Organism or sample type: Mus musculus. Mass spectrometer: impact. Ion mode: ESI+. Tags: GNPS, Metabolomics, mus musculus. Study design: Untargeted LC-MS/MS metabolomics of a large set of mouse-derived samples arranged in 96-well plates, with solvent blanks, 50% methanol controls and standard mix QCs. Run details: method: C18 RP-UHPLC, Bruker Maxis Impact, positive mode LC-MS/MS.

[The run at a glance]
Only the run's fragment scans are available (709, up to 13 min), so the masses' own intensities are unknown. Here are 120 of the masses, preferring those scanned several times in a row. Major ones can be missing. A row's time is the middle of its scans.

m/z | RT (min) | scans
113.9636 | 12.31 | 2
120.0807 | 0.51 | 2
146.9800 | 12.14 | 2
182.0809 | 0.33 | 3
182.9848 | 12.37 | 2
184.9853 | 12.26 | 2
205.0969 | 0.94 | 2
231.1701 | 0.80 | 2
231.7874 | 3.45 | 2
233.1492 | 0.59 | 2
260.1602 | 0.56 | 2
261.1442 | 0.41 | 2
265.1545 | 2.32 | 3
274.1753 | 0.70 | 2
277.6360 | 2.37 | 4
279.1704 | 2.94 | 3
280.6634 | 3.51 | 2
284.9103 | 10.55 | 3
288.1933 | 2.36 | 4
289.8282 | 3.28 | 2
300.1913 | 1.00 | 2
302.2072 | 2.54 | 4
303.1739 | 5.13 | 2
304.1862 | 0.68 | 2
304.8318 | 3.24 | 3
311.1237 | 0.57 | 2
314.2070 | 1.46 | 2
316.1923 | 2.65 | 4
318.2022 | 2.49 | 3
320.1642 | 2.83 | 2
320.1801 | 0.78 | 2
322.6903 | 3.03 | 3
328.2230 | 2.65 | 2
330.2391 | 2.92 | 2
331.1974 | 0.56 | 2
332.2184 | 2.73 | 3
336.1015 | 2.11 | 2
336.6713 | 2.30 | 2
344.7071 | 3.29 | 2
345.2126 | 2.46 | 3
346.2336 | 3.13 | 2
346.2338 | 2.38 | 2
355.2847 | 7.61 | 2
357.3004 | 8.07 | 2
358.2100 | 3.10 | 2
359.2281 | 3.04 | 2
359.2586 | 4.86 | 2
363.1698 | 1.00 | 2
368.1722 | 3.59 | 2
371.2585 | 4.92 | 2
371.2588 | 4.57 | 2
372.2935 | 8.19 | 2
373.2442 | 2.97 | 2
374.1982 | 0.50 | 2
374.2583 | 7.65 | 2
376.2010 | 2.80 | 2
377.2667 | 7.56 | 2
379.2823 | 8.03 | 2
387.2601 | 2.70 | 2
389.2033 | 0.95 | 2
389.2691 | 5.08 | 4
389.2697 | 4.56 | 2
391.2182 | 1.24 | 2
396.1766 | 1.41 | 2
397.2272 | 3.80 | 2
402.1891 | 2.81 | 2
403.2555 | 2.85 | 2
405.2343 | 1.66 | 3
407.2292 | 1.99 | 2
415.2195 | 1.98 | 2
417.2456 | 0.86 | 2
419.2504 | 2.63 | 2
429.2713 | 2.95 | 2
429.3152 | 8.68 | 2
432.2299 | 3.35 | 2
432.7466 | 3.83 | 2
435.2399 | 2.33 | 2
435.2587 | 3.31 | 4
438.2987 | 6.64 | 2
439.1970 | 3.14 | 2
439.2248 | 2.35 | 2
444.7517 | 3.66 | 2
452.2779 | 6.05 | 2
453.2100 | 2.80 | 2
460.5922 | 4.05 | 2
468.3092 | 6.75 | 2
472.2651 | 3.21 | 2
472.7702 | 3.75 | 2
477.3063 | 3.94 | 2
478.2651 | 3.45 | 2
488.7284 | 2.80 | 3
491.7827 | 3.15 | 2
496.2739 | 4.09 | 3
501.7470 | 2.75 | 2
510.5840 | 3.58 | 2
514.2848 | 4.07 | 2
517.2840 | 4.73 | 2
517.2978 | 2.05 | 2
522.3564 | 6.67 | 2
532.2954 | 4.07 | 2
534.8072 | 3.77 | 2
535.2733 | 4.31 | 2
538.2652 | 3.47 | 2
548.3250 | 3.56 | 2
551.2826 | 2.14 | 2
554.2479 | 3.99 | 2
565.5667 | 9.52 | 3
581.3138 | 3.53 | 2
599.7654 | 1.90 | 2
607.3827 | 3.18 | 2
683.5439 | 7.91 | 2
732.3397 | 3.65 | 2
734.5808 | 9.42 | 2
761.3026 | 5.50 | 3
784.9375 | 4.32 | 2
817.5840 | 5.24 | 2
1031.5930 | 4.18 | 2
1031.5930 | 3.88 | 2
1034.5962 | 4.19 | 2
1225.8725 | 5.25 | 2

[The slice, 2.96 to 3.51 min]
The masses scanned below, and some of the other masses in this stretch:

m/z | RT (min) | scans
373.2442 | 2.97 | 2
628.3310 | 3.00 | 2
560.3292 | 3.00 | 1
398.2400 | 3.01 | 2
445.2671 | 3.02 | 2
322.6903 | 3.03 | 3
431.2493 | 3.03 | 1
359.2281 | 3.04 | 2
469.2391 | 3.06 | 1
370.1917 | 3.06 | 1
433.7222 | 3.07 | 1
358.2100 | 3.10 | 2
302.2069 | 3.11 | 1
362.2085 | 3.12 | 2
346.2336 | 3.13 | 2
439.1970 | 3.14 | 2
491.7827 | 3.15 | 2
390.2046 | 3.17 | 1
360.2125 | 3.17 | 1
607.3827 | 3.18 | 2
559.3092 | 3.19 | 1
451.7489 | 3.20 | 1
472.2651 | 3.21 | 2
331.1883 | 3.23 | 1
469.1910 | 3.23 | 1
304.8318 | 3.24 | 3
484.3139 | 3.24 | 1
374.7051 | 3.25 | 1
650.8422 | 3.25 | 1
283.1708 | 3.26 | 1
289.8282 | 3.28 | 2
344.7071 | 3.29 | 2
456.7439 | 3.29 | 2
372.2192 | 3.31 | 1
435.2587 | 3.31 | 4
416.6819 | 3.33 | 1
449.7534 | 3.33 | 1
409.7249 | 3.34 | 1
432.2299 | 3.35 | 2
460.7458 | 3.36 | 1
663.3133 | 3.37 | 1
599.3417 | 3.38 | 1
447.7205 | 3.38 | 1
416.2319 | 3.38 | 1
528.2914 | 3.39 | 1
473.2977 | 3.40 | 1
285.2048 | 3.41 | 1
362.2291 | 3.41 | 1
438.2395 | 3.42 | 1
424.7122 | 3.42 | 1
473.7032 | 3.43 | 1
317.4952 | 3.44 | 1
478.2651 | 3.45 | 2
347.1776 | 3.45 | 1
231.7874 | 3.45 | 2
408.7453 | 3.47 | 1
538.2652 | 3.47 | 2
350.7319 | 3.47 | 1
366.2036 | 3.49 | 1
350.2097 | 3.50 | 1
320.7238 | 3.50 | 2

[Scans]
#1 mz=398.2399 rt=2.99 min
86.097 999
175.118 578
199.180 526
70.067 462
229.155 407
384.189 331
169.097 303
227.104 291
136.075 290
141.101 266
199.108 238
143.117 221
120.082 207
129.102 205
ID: Best ion formula, uncertain: C18H32N5O5+. This spectrum alone may not be enough to confirm it.
Annotated peaks: 86.097: C5H12N+; 136.075: C8H10NO+; 141.101: C7H13N2O+; 143.117: C7H15N2O+; 169.097: C8H13N2O2+; 199.108: C9H15N2O3+; 199.180: C11H23N2O+; 229.155: C11H21N2O3+

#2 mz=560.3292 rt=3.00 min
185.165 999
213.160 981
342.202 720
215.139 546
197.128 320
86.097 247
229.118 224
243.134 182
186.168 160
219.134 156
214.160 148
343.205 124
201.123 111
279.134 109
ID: [M+H]+ of C25H45N5O9; a weak lead is CCC(C)C(NC(=O)C(NC(=O)C(CC(C)C)NC(=O)C(N)CCC(=O)O)C(C)C)C(=O)NC(CO)C(=O)O or something close to it.
Annotated peaks: 86.097: C5H12N+; 185.165: C10H21N2O+; 197.128: C10H17N2O2+; 201.123: C9H17N2O3+; 213.160: C11H21N2O2+; 214.160: C15H20N+; 215.139: C10H19N2O3+; 219.134: C9H19N2O4+; 229.118: C10H17N2O4+; 243.134: C11H19N2O4+; 279.134: C14H19N2O4+; 342.202: C16H28N3O5+

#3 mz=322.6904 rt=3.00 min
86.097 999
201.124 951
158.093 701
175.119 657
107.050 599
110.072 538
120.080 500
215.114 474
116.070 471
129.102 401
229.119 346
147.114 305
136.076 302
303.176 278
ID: Fragments with one fitting formula: 116.070 C5H10NO2+, 107.050 C7H7O+, 86.097 C5H12N+. Possible markers: 86.097 (leucine or isoleucine immonium).

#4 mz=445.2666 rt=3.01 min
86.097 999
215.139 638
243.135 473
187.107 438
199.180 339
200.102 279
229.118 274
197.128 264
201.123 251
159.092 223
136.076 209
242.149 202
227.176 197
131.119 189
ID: Ion C20H37N4O7+, likely [M+H]+ of C20H36N4O7; structure open.
Annotated peaks: 86.097: C5H12N+; 136.076: C8H10NO+; 159.092: C10H11N2+; 187.107: C8H15N2O3+; 197.128: C10H17N2O2+; 199.180: C11H23N2O+; 200.102: C8H14N3O3+; 201.123: C9H17N2O3+; 215.139: C10H19N2O3+; 227.176: C12H23N2O2+; 229.118: C10H17N2O4+; 242.149: C11H20N3O3+; 243.135: C11H19N2O4+

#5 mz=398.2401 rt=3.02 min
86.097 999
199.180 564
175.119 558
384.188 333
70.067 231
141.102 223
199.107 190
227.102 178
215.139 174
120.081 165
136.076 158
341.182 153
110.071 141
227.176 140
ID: Formula candidates: C18H32N5O5+, score 0.11. Fragments with one fitting formula: 136.076 C8H10NO+, 110.071 C5H8N3+, 86.097 C5H12N+. Possible markers: 136.076 (tyrosine immonium), 86.097 (leucine or isoleucine immonium).

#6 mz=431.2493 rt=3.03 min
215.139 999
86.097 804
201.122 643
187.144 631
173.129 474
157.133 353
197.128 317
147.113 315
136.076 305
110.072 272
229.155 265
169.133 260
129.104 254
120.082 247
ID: Best ion formula, uncertain: C19H35N4O7+. A better scan would help confirm this.
Annotated peaks: 86.097: C5H12N+; 110.072: C5H8N3+; 136.076: C8H10NO+; 147.113: C6H15N2O2+; 157.133: C8H17N2O+; 169.133: C9H17N2O+; 173.129: C8H17N2O2+; 187.144: C9H19N2O2+; 197.128: C10H17N2O2+; 215.139: C10H19N2O3+; 229.155: C11H21N2O3+

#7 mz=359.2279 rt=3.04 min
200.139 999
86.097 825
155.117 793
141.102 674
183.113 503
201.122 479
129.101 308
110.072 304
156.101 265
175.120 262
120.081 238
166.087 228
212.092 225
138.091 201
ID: [M+H]+ of C16H30N4O5; a weak lead is Asn-Ile-Leu, CCC(C)C(NC(=O)C(N)CC(N)=O)C(=O)NC(CC(C)C)C(=O)O or something close to it. Likely class: Polypeptides.
Annotated peaks: 110.072: C5H8N3+; 138.091: C8H12NO+; 141.102: C7H13N2O+; 155.117: C8H15N2O+; 156.101: C8H14NO2+; 166.087: C9H12NO2+; 175.120: C6H15N4O2+; 183.113: C9H15N2O2+; 200.139: C9H18N3O2+; 201.122: C9H17N2O3+; 212.092: C10H14NO4+

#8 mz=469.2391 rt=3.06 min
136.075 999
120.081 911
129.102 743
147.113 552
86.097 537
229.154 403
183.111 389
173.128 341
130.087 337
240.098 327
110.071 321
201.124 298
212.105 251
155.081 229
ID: Fragments with one fitting formula: 147.113 C6H15N2O2+, 136.075 C8H10NO+, 130.087 C6H12NO2+, 110.071 C5H8N3+. Possible markers: 136.075 (tyrosine immonium), 110.071 (histidine immonium).

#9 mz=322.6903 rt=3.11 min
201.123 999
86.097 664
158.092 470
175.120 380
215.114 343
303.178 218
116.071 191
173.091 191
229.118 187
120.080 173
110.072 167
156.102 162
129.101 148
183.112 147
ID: Fragments with one fitting formula: 116.071 C5H10NO2+, 110.072 C5H8N3+, 86.097 C5H12N+. Possible markers: 110.072 (histidine immonium), 86.097 (leucine or isoleucine immonium).

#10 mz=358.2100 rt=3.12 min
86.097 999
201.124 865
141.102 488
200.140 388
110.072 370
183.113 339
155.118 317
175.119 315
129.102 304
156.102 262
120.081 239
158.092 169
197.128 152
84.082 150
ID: Fragments with one fitting formula: 158.092 C6H12N3O2+, 156.102 C8H14NO2+, 155.118 C8H15N2O+, 141.102 C7H13N2O+.

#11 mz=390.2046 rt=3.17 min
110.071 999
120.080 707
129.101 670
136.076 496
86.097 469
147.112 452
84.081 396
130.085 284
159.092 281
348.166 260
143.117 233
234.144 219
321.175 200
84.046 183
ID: Fragments with one fitting formula: 159.092 C10H11N2+, 147.112 C6H15N2O2+, 136.076 C8H10NO+, 110.071 C5H8N3+, 86.097 C5H12N+, 84.081 C5H10N+. Possible markers: 159.092 (tryptophan immonium), 136.076 (tyrosine immonium), 110.071 (histidine immonium).

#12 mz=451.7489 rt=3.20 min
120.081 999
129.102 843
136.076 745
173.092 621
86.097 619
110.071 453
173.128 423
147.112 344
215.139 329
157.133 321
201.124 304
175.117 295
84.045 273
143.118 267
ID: Fragments with one fitting formula: 173.128 C8H17N2O2+, 173.092 C7H13N2O3+, 143.118 C7H15N2O+, 136.076 C8H10NO+, 110.071 C5H8N3+, 86.097 C5H12N+, 84.045 C4H6NO+. Possible markers: 136.076 (tyrosine immonium), 110.071 (histidine immonium), 86.097 (leucine or isoleucine immonium).

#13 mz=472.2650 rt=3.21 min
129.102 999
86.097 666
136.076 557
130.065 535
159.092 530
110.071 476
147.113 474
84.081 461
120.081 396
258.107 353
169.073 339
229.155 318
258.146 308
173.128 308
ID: Fragments with one fitting formula: 159.092 C10H11N2+, 147.113 C6H15N2O2+, 136.076 C8H10NO+, 130.065 C9H8N+, 110.071 C5H8N3+, 84.081 C5H10N+. Possible markers: 159.092 (tryptophan immonium), 136.076 (tyrosine immonium), 130.065 (indole methylene).

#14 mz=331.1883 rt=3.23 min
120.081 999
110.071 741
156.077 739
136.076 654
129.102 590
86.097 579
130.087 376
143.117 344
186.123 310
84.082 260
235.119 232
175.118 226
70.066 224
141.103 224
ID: Fragments with one fitting formula: 156.077 C6H10N3O2+, 141.103 C7H13N2O+, 136.076 C8H10NO+, 130.087 C6H12NO2+, 110.071 C5H8N3+. Possible markers: 136.076 (tyrosine immonium), 110.071 (histidine immonium).

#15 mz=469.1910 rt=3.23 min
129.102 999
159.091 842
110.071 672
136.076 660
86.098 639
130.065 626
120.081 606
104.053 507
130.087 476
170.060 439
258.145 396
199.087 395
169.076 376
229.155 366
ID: Formula candidates: C24H29N4O4S+, score 0.13. Fragments with one fitting formula: 159.091 C10H11N2+, 136.076 C8H10NO+, 130.087 C6H12NO2+, 130.065 C9H8N+, 110.071 C5H8N3+. Possible markers: 159.091 (tryptophan immonium), 136.076 (tyrosine immonium), 130.065 (indole methylene).

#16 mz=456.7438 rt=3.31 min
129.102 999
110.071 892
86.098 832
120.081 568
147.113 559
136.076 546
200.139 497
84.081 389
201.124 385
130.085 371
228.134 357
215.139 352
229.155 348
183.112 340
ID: Fragments with one fitting formula: 147.113 C6H15N2O2+, 136.076 C8H10NO+, 110.071 C5H8N3+, 84.081 C5H10N+. Possible markers: 136.076 (tyrosine immonium), 110.071 (histidine immonium), 84.081 (lysine or pipecolate immonium).

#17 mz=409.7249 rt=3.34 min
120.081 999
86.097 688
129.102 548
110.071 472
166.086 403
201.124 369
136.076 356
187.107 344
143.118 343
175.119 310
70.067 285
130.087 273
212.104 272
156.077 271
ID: Fragments with one fitting formula: 156.077 C6H10N3O2+, 143.118 C7H15N2O+, 136.076 C8H10NO+, 110.071 C5H8N3+, 86.097 C5H12N+. Possible markers: 136.076 (tyrosine immonium), 110.071 (histidine immonium), 86.097 (leucine or isoleucine immonium).

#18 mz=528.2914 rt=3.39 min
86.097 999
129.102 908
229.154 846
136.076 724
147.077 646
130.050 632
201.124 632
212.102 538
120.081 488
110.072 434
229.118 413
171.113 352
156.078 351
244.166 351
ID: Fragments with one fitting formula: 171.113 C8H15N2O2+, 147.077 C5H11N2O3+, 136.076 C8H10NO+, 130.050 C5H8NO3+. Possible markers: 136.076 (tyrosine immonium).

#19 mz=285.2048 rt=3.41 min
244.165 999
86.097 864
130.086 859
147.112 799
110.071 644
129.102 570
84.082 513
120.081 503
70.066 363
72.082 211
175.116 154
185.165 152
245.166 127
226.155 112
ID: Fragments with one fitting formula: 110.071 C5H8N3+. Possible markers: 110.071 (histidine immonium).

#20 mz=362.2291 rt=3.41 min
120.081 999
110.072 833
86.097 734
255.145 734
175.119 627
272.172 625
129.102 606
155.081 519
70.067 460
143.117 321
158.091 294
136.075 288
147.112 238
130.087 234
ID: Fragments with one fitting formula: 155.081 C7H11N2O2+, 147.112 C6H15N2O2+, 130.087 C6H12NO2+, 86.097 C5H12N+. Possible markers: 86.097 (leucine or isoleucine immonium).

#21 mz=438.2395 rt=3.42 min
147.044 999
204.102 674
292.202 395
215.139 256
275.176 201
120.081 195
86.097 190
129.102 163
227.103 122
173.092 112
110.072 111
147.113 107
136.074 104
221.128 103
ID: Tentatively Dicoumaroyl Spermidine, O=C(C=Cc1ccc(O)cc1)NCCCCNCCCNC(=O)C=Cc1ccc(O)cc1 (C25H31N3O4, [M+H]+).
Annotated peaks: 86.097: C5H12N+; 110.072: C5H8N3+; 147.044: C9H7O2+; 147.113: C6H15N2O2+; 173.092: C7H13N2O3+; 204.102: C12H14NO2+; 215.139: C10H19N2O3+; 221.128: C12H17N2O2+; 227.103: C10H15N2O4+; 275.176: C16H23N2O2+; 292.202: C16H26N3O2+
Ranked candidates for C25H31N3O4 [M+H]+: Dicoumaroyl Spermidine, O=C(C=Cc1ccc(O)cc1)NCCCCNCCCNC(=O)C=Cc1ccc(O)cc1, p=0.57; O=C1CC(c2ccc(O)cc2)NCCCN(C(=O)C=Cc2ccc(O)cc2)CCCCN1, p=0.14; not listed, p=0.29

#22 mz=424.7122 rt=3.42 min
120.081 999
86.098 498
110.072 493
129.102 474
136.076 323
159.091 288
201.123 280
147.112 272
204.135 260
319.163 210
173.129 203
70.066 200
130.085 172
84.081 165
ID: Fragments with one fitting formula: 173.129 C8H17N2O2+, 147.112 C6H15N2O2+, 136.076 C8H10NO+, 84.081 C5H10N+. Possible markers: 136.076 (tyrosine immonium), 84.081 (lysine or pipecolate immonium).

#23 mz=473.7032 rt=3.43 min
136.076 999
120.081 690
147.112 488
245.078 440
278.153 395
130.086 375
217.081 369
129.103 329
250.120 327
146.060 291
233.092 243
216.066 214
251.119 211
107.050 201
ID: Fragments with one fitting formula: 147.112 C6H15N2O2+, 136.076 C8H10NO+, 130.086 C6H12NO2+, 107.050 C7H7O+. Possible markers: 136.076 (tyrosine immonium).

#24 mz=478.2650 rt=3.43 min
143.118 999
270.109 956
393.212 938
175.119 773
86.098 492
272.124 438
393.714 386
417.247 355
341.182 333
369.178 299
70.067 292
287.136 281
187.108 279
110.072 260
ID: Fragments with one fitting formula: 143.118 C7H15N2O+.

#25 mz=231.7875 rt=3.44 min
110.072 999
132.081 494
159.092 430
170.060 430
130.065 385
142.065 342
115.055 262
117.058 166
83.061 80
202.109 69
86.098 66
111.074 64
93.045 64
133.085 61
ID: Unassigned.

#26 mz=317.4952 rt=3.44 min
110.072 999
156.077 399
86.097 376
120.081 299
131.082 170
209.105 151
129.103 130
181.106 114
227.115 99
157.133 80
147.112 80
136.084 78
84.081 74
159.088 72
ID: Fragments with one fitting formula: 86.097 C5H12N+, 84.081 C5H10N+. Possible markers: 86.097 (leucine or isoleucine immonium).

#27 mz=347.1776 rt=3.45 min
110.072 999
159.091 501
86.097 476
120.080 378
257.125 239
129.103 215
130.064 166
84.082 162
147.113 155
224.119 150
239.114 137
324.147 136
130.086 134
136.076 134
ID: Fragments with one fitting formula: 159.091 C10H11N2+, 136.076 C8H10NO+, 130.086 C6H12NO2+, 86.097 C5H12N+. Possible markers: 159.091 (tryptophan immonium), 86.097 (leucine or isoleucine immonium).

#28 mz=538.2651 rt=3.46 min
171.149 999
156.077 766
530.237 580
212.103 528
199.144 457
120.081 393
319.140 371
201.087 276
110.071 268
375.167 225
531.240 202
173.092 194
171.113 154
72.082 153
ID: Fragments with one fitting formula: 173.092 C7H13N2O3+, 171.149 C9H19N2O+, 110.071 C5H8N3+. Possible markers: 110.071 (histidine immonium).

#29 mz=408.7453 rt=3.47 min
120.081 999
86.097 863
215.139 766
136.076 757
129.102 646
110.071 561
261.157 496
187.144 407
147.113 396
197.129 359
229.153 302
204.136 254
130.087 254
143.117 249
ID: Fragments with one fitting formula: 147.113 C6H15N2O2+, 136.076 C8H10NO+, 110.071 C5H8N3+. Possible markers: 136.076 (tyrosine immonium), 110.071 (histidine immonium).

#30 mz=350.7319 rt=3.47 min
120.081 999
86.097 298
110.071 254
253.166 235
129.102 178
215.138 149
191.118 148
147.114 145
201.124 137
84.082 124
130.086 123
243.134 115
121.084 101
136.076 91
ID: Fragments with one fitting formula: 136.076 C8H10NO+, 130.086 C6H12NO2+, 110.071 C5H8N3+. Possible markers: 110.071 (histidine immonium).

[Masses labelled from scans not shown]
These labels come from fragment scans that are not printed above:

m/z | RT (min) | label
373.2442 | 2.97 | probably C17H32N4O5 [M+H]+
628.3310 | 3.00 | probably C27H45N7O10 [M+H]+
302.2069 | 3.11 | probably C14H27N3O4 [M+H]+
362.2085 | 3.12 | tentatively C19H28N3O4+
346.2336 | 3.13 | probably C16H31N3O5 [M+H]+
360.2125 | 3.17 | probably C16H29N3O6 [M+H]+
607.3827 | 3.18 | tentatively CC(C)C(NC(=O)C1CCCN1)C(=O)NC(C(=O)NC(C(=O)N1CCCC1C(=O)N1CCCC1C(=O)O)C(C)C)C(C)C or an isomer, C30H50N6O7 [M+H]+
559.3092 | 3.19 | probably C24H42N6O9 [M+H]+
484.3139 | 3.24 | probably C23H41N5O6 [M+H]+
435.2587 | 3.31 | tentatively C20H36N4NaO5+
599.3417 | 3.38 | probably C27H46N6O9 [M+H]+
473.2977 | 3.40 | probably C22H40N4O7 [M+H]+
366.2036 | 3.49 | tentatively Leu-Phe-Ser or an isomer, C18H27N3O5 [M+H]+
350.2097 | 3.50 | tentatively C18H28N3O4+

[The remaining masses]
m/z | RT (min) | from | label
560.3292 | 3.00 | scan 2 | tentatively CCC(C)C(NC(=O)C(NC(=O)C(CC(C)C)NC(=O)C(N)CCC(=O)O)C(C)C)C(=O)NC(CO)C(=O)O or an isomer, C25H45N5O9 [M+H]+
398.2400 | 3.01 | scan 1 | tentatively C18H32N5O5+
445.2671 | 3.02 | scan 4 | probably C20H36N4O7 [M+H]+
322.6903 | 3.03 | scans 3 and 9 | no label
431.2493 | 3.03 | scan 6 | tentatively C19H35N4O7+
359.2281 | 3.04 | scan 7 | tentatively Asn-Ile-Leu or an isomer, C16H30N4O5 [M+H]+
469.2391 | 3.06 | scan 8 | no label
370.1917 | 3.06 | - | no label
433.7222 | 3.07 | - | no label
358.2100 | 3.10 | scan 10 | no label
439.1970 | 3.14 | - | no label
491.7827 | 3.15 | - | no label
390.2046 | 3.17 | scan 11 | no label
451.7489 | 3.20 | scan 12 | no label
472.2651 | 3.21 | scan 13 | no label
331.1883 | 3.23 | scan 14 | no label
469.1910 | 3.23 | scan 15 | no label
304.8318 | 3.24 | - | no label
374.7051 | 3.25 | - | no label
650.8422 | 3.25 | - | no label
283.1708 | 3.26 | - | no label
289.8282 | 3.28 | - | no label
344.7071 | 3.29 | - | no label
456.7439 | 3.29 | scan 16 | no label
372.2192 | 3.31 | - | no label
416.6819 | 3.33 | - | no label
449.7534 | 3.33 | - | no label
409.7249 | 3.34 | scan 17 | no label
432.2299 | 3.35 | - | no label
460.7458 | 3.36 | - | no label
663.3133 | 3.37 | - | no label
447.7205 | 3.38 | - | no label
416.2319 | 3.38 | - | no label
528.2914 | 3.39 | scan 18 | no label
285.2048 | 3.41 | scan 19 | no label
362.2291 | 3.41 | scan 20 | no label
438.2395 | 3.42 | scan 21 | tentatively Dicoumaroyl Spermidine, C25H31N3O4 [M+H]+
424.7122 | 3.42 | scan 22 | no label
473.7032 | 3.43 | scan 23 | no label
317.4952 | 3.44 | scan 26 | no label
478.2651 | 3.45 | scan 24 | no label
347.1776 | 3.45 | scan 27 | no label
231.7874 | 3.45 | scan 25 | no label
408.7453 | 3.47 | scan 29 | no label
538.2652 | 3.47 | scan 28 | no label
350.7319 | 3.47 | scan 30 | no label
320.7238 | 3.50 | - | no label